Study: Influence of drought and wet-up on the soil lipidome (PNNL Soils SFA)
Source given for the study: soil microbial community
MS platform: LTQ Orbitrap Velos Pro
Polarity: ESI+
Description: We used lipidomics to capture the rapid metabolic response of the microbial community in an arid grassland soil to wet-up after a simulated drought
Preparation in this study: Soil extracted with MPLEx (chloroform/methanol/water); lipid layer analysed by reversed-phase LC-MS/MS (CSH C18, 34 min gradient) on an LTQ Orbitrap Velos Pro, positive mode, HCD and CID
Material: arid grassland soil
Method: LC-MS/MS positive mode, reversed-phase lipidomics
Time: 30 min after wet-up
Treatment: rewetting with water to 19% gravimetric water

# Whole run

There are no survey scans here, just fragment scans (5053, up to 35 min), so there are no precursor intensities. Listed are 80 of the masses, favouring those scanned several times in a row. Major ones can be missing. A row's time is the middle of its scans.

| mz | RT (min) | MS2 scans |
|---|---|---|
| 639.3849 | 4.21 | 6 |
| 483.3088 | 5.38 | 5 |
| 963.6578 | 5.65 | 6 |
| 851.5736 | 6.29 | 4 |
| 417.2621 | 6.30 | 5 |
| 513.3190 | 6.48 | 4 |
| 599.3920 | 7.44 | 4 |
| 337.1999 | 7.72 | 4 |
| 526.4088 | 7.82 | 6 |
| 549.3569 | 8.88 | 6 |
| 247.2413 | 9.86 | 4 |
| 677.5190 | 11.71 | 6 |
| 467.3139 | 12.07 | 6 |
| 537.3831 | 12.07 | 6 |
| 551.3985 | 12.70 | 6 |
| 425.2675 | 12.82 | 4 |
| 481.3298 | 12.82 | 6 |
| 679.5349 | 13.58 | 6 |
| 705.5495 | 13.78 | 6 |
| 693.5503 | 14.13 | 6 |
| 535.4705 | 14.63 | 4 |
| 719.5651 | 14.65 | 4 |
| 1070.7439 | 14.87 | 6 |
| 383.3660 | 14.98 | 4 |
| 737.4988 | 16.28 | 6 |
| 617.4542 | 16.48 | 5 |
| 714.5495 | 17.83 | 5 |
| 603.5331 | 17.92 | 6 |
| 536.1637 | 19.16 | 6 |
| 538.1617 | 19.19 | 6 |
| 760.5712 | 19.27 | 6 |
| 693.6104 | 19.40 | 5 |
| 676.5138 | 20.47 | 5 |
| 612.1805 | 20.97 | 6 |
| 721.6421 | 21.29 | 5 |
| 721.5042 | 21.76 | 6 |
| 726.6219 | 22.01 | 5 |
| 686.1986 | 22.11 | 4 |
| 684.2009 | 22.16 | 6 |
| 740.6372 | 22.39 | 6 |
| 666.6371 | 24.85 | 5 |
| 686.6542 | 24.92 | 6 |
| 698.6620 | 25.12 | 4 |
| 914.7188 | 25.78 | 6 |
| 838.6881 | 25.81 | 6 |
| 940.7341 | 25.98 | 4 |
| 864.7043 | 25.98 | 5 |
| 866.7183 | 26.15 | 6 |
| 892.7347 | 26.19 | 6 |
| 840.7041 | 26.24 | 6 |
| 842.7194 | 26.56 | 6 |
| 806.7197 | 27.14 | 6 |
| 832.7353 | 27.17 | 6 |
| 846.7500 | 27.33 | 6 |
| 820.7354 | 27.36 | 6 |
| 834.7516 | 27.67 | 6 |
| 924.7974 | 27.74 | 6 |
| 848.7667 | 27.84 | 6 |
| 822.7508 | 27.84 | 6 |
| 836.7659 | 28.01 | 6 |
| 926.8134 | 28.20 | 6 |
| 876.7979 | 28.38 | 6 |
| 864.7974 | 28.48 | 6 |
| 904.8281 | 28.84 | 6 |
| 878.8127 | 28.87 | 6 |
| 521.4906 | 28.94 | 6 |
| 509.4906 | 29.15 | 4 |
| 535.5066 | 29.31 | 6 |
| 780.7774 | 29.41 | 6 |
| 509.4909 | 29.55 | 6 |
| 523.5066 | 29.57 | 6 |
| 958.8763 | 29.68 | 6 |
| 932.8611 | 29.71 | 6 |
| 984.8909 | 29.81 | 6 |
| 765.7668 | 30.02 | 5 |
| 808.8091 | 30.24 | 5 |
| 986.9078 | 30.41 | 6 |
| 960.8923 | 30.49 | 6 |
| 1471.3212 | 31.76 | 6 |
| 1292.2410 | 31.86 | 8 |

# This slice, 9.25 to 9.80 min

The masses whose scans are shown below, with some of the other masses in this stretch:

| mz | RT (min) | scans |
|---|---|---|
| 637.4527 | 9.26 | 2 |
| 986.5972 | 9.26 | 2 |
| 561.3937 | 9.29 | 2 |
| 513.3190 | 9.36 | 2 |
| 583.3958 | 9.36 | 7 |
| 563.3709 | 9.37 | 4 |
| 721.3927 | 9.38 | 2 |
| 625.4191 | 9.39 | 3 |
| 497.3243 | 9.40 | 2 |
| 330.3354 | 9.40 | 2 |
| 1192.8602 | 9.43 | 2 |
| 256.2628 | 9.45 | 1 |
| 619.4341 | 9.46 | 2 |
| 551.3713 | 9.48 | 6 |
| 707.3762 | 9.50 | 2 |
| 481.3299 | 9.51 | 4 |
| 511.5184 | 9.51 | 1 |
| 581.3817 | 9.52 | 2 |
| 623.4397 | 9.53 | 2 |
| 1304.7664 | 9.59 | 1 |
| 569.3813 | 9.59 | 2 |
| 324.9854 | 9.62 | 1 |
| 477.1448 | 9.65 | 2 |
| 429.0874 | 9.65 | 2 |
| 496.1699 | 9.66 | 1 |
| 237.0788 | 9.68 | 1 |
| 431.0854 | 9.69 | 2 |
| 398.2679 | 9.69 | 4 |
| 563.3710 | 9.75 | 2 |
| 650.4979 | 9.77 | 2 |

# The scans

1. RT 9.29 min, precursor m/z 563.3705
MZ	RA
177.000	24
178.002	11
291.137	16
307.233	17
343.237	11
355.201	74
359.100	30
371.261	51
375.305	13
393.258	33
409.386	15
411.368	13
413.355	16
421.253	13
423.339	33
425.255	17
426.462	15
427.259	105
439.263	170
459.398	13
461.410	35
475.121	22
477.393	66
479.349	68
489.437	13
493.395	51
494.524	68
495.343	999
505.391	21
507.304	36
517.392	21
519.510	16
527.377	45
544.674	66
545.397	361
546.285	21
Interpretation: Best ion formula, uncertain: C36H51O5+. This ion alone may not settle the call. Confidence 0.82.
Peak formulas, by exact mass:
  495.343 C32H47O4+ (C4H4O lost)
  479.349 C32H47O3+ (C4H4O2 lost)

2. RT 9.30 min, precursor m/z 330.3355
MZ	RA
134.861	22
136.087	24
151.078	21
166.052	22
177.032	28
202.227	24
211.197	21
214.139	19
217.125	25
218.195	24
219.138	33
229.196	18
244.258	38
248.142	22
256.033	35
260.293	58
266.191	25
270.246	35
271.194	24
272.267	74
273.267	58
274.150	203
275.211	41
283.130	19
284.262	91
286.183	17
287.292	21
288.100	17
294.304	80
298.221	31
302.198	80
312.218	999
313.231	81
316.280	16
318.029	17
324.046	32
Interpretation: Best ion formula, uncertain: C20H44NO2+.

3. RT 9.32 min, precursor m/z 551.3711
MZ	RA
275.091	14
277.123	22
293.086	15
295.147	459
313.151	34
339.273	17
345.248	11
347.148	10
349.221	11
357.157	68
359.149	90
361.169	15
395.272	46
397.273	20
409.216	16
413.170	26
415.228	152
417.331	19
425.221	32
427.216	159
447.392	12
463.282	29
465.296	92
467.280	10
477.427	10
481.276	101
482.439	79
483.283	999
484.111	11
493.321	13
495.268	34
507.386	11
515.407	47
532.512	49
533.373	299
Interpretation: Best ion formula, uncertain: C35H51O5+. A better scan would help confirm this. Much of the strong signal is not assigned to this ion.

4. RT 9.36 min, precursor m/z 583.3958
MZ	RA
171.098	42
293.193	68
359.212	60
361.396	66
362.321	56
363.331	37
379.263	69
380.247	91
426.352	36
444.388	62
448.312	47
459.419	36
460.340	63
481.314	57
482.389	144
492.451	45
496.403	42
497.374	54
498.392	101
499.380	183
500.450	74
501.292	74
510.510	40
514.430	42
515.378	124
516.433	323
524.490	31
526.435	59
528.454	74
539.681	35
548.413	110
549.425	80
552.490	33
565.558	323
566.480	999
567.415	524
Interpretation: Ion formula C36H55O6+; adduct and structure open. A better scan would help confirm this. Much of the strong signal is not assigned to this ion.

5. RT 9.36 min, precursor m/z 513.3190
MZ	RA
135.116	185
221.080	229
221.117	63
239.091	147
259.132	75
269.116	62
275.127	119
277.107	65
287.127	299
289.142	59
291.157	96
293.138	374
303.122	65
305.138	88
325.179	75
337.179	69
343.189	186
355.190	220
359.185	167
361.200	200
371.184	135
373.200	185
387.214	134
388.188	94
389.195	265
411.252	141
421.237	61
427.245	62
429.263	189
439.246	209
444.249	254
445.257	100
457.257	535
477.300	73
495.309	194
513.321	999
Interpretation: Ion formula C31H45O6+; adduct and structure open. Confidence 0.99.
Peak formulas, by exact mass:
  513.321 precursor
  495.309 C31H43O5+ (H2O lost)
  457.257 C27H37O6+ (C4H8 lost)
  445.257 C26H37O6+ (C5H8 lost)
  444.249 C26H36O6+•
  439.246 C27H35O5+ (C4H10O lost)
  429.263 C26H37O5+ (C5H8O lost)
  427.245 C26H35O5+ (C5H10O lost)
  411.252 C26H35O4+
  389.195 C22H29O6+
  388.188 C22H28O6+•
  387.214 C23H31O5+
  373.200 C22H29O5+
  371.184 C22H27O5+
  361.200 C21H29O5+
  359.185 C21H27O5+
  355.190 C22H27O4+
  343.189 C21H27O4+
  337.179 C22H25O3+
  325.179 C21H25O3+
  305.138 C17H21O5+
  303.122 C17H19O5+
  293.138 C16H21O5+
  291.157 C17H23O4+
  289.142 C17H21O4+
  287.127 C17H19O4+
  277.107 C15H17O5+
  275.127 C16H19O4+
  269.116 C17H17O3+
  259.132 C16H19O3+
  239.091 C12H15O5+
  221.117 C13H17O3+
  221.080 C12H13O4+
  135.116 C10H15+

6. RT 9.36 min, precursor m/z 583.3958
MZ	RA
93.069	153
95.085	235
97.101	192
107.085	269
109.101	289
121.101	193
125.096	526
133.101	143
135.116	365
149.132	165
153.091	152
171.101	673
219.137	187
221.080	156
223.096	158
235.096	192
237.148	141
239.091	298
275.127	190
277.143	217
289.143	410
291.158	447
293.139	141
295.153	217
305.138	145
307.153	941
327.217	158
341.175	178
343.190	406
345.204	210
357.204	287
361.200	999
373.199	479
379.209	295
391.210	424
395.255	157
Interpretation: Best ion formula, uncertain: C36H55O6+. Confidence 0.50.
Peak formulas, by exact mass:
  391.210 C22H31O6+
  379.209 C21H31O6+
  373.199 C22H29O5+
  361.200 C21H29O5+
  357.204 C22H29O4+
  345.204 C21H29O4+
  343.190 C21H27O4+
  327.217 C18H31O5+
  307.153 C17H23O5+
  305.138 C17H21O5+
  295.153 C16H23O5+
  291.158 C17H23O4+
  289.143 C17H21O4+
  277.143 C16H21O4+
  275.127 C16H19O4+
  239.091 C12H15O5+
  237.148 C14H21O3+
  235.096 C13H15O4+
  223.096 C12H15O4+
  221.080 C12H13O4+
  219.137 C14H19O2+
  171.101 C9H15O3+
  153.091 C9H13O2+
  149.132 C11H17+
  135.116 C10H15+
  133.101 C10H13+
  125.096 C8H13O+
  121.101 C9H13+
  109.101 C8H13+
  107.085 C8H11+
  97.101 C7H13+
  95.085 C7H11+
  93.069 C7H9+

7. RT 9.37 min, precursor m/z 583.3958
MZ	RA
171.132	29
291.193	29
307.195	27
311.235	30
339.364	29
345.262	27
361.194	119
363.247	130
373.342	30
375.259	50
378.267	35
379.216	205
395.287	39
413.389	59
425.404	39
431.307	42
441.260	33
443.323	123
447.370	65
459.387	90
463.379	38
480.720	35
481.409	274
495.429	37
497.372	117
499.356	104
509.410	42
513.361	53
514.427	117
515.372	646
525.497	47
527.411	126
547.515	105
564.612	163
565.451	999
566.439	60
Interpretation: Best ion formula, uncertain: C36H55O6+. A better scan would help confirm this. Much of the strong signal is not assigned to this ion.

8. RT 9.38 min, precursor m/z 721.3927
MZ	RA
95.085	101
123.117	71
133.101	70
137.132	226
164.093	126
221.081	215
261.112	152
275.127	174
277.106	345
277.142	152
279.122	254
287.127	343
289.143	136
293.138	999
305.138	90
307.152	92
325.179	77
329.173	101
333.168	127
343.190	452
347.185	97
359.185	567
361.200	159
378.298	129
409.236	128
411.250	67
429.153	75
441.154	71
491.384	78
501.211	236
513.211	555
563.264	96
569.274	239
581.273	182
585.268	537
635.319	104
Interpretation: Ranked ion formulas (unconfirmed): C42H57O10+, score 0.71. Top candidate: [M+H]+ of C42H56O10. Under C42H57O10+: assigned product ions: 635.319 C37H47O9+, 585.268 C32H41O10+, 581.273 C33H41O9+, 569.274 C32H41O9+, 563.264 C33H39O8+, 513.211 C28H33O9+, 501.211 C27H33O9+, 441.154 C24H25O8+, 429.153 C23H25O8+, 411.250 C26H35O4+, 409.236 C26H33O4+, 361.200 C21H29O5+, 359.185 C21H27O5+, 347.185 C20H27O5+, 343.190 C21H27O4+, 333.168 C19H25O5+, 329.173 C20H25O4+, 325.179 C21H25O3+, 307.152 C17H23O5+, 305.138 C17H21O5+, 293.138 C16H21O5+, 289.143 C17H21O4+, 287.127 C17H19O4+, 279.122 C15H19O5+, 277.142 C16H21O4+, 277.106 C15H17O5+, 275.127 C16H19O4+, 261.112 C15H17O4+, 221.081 C12H13O4+, 137.132 C10H17+, 133.101 C10H13+, 123.117 C9H15+, 95.085 C7H11+.

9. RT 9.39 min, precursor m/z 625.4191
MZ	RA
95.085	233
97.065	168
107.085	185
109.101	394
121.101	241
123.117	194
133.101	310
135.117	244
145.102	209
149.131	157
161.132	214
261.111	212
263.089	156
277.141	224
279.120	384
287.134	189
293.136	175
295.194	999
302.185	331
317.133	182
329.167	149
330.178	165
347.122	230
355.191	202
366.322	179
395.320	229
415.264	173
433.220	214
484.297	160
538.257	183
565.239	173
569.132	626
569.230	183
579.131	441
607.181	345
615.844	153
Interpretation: Best ion formula, uncertain: C37H57N2O6+.

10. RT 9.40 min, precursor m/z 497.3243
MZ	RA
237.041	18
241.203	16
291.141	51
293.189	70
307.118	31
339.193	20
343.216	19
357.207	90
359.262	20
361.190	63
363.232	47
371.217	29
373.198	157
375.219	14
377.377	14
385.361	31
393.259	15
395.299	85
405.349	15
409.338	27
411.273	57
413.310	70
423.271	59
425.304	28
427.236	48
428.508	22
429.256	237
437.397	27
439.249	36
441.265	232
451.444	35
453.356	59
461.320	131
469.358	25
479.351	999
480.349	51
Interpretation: Ion formula C31H45O5+; adduct and structure open. A better scan would help confirm this. Much of the strong signal is not assigned to this ion.

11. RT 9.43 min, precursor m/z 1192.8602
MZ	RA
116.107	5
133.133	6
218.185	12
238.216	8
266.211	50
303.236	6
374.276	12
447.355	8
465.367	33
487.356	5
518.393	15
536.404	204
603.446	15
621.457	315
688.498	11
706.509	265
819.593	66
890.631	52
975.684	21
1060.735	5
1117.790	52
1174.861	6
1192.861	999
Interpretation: Likely formula C61H113N11O12 ([M+H]+, ion C61H114N11O12+).

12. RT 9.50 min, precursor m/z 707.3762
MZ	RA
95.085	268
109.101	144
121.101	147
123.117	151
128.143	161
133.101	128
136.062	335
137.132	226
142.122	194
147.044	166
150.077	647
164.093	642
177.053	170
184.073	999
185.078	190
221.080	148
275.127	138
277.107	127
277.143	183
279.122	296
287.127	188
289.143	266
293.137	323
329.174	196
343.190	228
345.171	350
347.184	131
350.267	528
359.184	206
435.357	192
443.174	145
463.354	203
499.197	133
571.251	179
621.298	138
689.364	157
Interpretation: Formula C35H47FN10O5 ([M+H]+), rings plus double bonds: 17. No structure assigned.
Peak formulas, by exact mass:
  689.364 C35H46FN10O4+ (H2O lost)
  571.251 C25H32FN10O5+
  499.197 C28H27N4O5+
  275.127 C16H19O4+
  221.080 C12H13O4+
  150.077 C6H8N5+
  147.044 C9H7O2+
  142.122 C8H16NO+
  137.132 C10H17+
  128.143 C8H18N+
  123.117 C9H15+
  121.101 C9H13+
  109.101 C8H13+
  95.085 C7H11+

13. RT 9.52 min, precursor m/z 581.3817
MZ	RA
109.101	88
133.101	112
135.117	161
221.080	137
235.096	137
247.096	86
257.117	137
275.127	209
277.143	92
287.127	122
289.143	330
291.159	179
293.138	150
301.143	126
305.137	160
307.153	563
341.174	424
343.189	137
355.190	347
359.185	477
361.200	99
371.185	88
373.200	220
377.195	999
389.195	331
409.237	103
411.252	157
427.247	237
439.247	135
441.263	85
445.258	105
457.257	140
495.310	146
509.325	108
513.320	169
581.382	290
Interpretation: Best ion formula, uncertain: C36H53O6+. Confidence 0.88.
Peak formulas, by exact mass:
  581.382 precursor
  513.320 C31H45O6+ (C5H8 lost)
  509.325 C32H45O5+ (C4H8O lost)
  495.310 C31H43O5+ (C5H10O lost)
  457.257 C27H37O6+
  445.258 C26H37O6+
  441.263 C27H37O5+
  439.247 C27H35O5+
  427.247 C26H35O5+
  411.252 C26H35O4+
  409.237 C26H33O4+
  389.195 C22H29O6+
  377.195 C21H29O6+
  373.200 C22H29O5+
  371.185 C22H27O5+
  361.200 C21H29O5+
  359.185 C21H27O5+
  355.190 C22H27O4+
  343.189 C21H27O4+
  341.174 C21H25O4+
  307.153 C17H23O5+
  305.137 C17H21O5+
  301.143 C18H21O4+
  293.138 C16H21O5+
  291.159 C17H23O4+
  289.143 C17H21O4+
  287.127 C17H19O4+
  277.143 C16H21O4+
  275.127 C16H19O4+
  257.117 C16H17O3+
  247.096 C14H15O4+
  235.096 C13H15O4+
  221.080 C12H13O4+
  135.117 C10H15+
  133.101 C10H13+
  109.101 C8H13+

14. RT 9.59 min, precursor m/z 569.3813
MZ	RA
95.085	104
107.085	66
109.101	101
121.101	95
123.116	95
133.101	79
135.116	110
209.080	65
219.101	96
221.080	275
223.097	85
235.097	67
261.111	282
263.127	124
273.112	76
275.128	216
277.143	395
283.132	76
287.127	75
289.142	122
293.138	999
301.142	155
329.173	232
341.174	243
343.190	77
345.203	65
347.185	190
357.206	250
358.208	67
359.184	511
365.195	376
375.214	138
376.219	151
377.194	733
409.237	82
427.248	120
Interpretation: Likely formula C35H52O6 ([M+H]+, ion C35H53O6+). Confidence 0.94.
Peak formulas, by exact mass:
  427.248 C26H35O5+
  409.237 C26H33O4+
  377.194 C21H29O6+
  365.195 C20H29O6+
  359.184 C21H27O5+
  357.206 C22H29O4+
  347.185 C20H27O5+
  343.190 C21H27O4+
  341.174 C21H25O4+
  329.173 C20H25O4+
  301.142 C18H21O4+
  293.138 C16H21O5+
  289.142 C17H21O4+
  287.127 C17H19O4+
  283.132 C18H19O3+
  277.143 C16H21O4+
  275.128 C16H19O4+
  273.112 C16H17O4+
  263.127 C15H19O4+
  261.111 C15H17O4+
  235.097 C13H15O4+
  221.080 C12H13O4+
  219.101 C13H15O3+
  209.080 C11H13O4+
  135.116 C10H15+
  133.101 C10H13+
  123.116 C9H15+
  121.101 C9H13+
  109.101 C8H13+
  107.085 C8H11+
  95.085 C7H11+

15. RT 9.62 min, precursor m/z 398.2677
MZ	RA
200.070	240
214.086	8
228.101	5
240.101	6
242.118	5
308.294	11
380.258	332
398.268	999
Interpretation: Likely formula C25H35NO3 ([M+H]+, ion C25H36NO3+). Confidence 0.98.
Peak formulas, by exact mass:
  398.268 precursor
  380.258 C25H34NO2+ (H2O lost)
  200.070 C12H10NO2+

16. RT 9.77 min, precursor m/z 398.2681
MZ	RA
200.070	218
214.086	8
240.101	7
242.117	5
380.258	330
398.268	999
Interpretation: Likely formula C25H35NO3 ([M+H]+, ion C25H36NO3+). Confidence 0.98.
Peak formulas, by exact mass:
  398.268 precursor
  380.258 C25H34NO2+ (H2O lost)
  200.070 C12H10NO2+

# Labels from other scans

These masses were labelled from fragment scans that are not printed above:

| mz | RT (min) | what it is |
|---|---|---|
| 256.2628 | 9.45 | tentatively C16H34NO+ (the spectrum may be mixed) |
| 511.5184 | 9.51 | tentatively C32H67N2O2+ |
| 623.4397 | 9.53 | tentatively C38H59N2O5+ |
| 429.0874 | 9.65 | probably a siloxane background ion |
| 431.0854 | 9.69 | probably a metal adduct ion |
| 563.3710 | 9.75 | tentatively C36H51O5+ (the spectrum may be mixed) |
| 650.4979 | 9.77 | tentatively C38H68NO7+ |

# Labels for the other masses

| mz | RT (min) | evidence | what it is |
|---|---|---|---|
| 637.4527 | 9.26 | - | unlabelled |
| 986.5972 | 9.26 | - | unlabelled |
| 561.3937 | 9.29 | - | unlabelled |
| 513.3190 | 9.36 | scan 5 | C31H45O6+ |
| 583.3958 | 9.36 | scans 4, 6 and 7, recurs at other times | probably C36H55O6+ (the spectrum may be mixed) (perhaps background, or a peak's tail) |
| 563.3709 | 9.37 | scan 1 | tentatively C36H51O5+ |
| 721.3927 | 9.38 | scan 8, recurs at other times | unlabelled (perhaps background, or a peak's tail) |
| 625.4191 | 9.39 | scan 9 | tentatively C37H57N2O6+ |
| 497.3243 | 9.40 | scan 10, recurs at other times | probably C31H45O5+ (the spectrum may be mixed) (perhaps background, or a peak's tail) |
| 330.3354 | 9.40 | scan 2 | tentatively C20H44NO2+ |
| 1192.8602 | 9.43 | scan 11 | probably C61H113N11O12 [M+H]+ |
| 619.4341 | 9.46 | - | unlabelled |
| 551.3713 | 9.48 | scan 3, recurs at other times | tentatively C35H51O5+ (the spectrum may be mixed) (perhaps background, or a peak's tail) |
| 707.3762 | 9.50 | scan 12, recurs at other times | probably C35H47FN10O5 [M+H]+ (perhaps background, or a peak's tail) |
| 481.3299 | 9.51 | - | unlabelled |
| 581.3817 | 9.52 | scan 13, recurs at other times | tentatively C36H53O6+ (perhaps background, or a peak's tail) |
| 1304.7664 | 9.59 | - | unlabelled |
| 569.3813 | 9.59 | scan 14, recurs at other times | probably C35H52O6 [M+H]+ (perhaps background, or a peak's tail) |
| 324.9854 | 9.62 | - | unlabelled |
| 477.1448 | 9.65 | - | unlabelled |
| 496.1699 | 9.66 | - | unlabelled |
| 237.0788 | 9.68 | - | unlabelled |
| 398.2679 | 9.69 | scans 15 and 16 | probably C25H35NO3 [M+H]+ |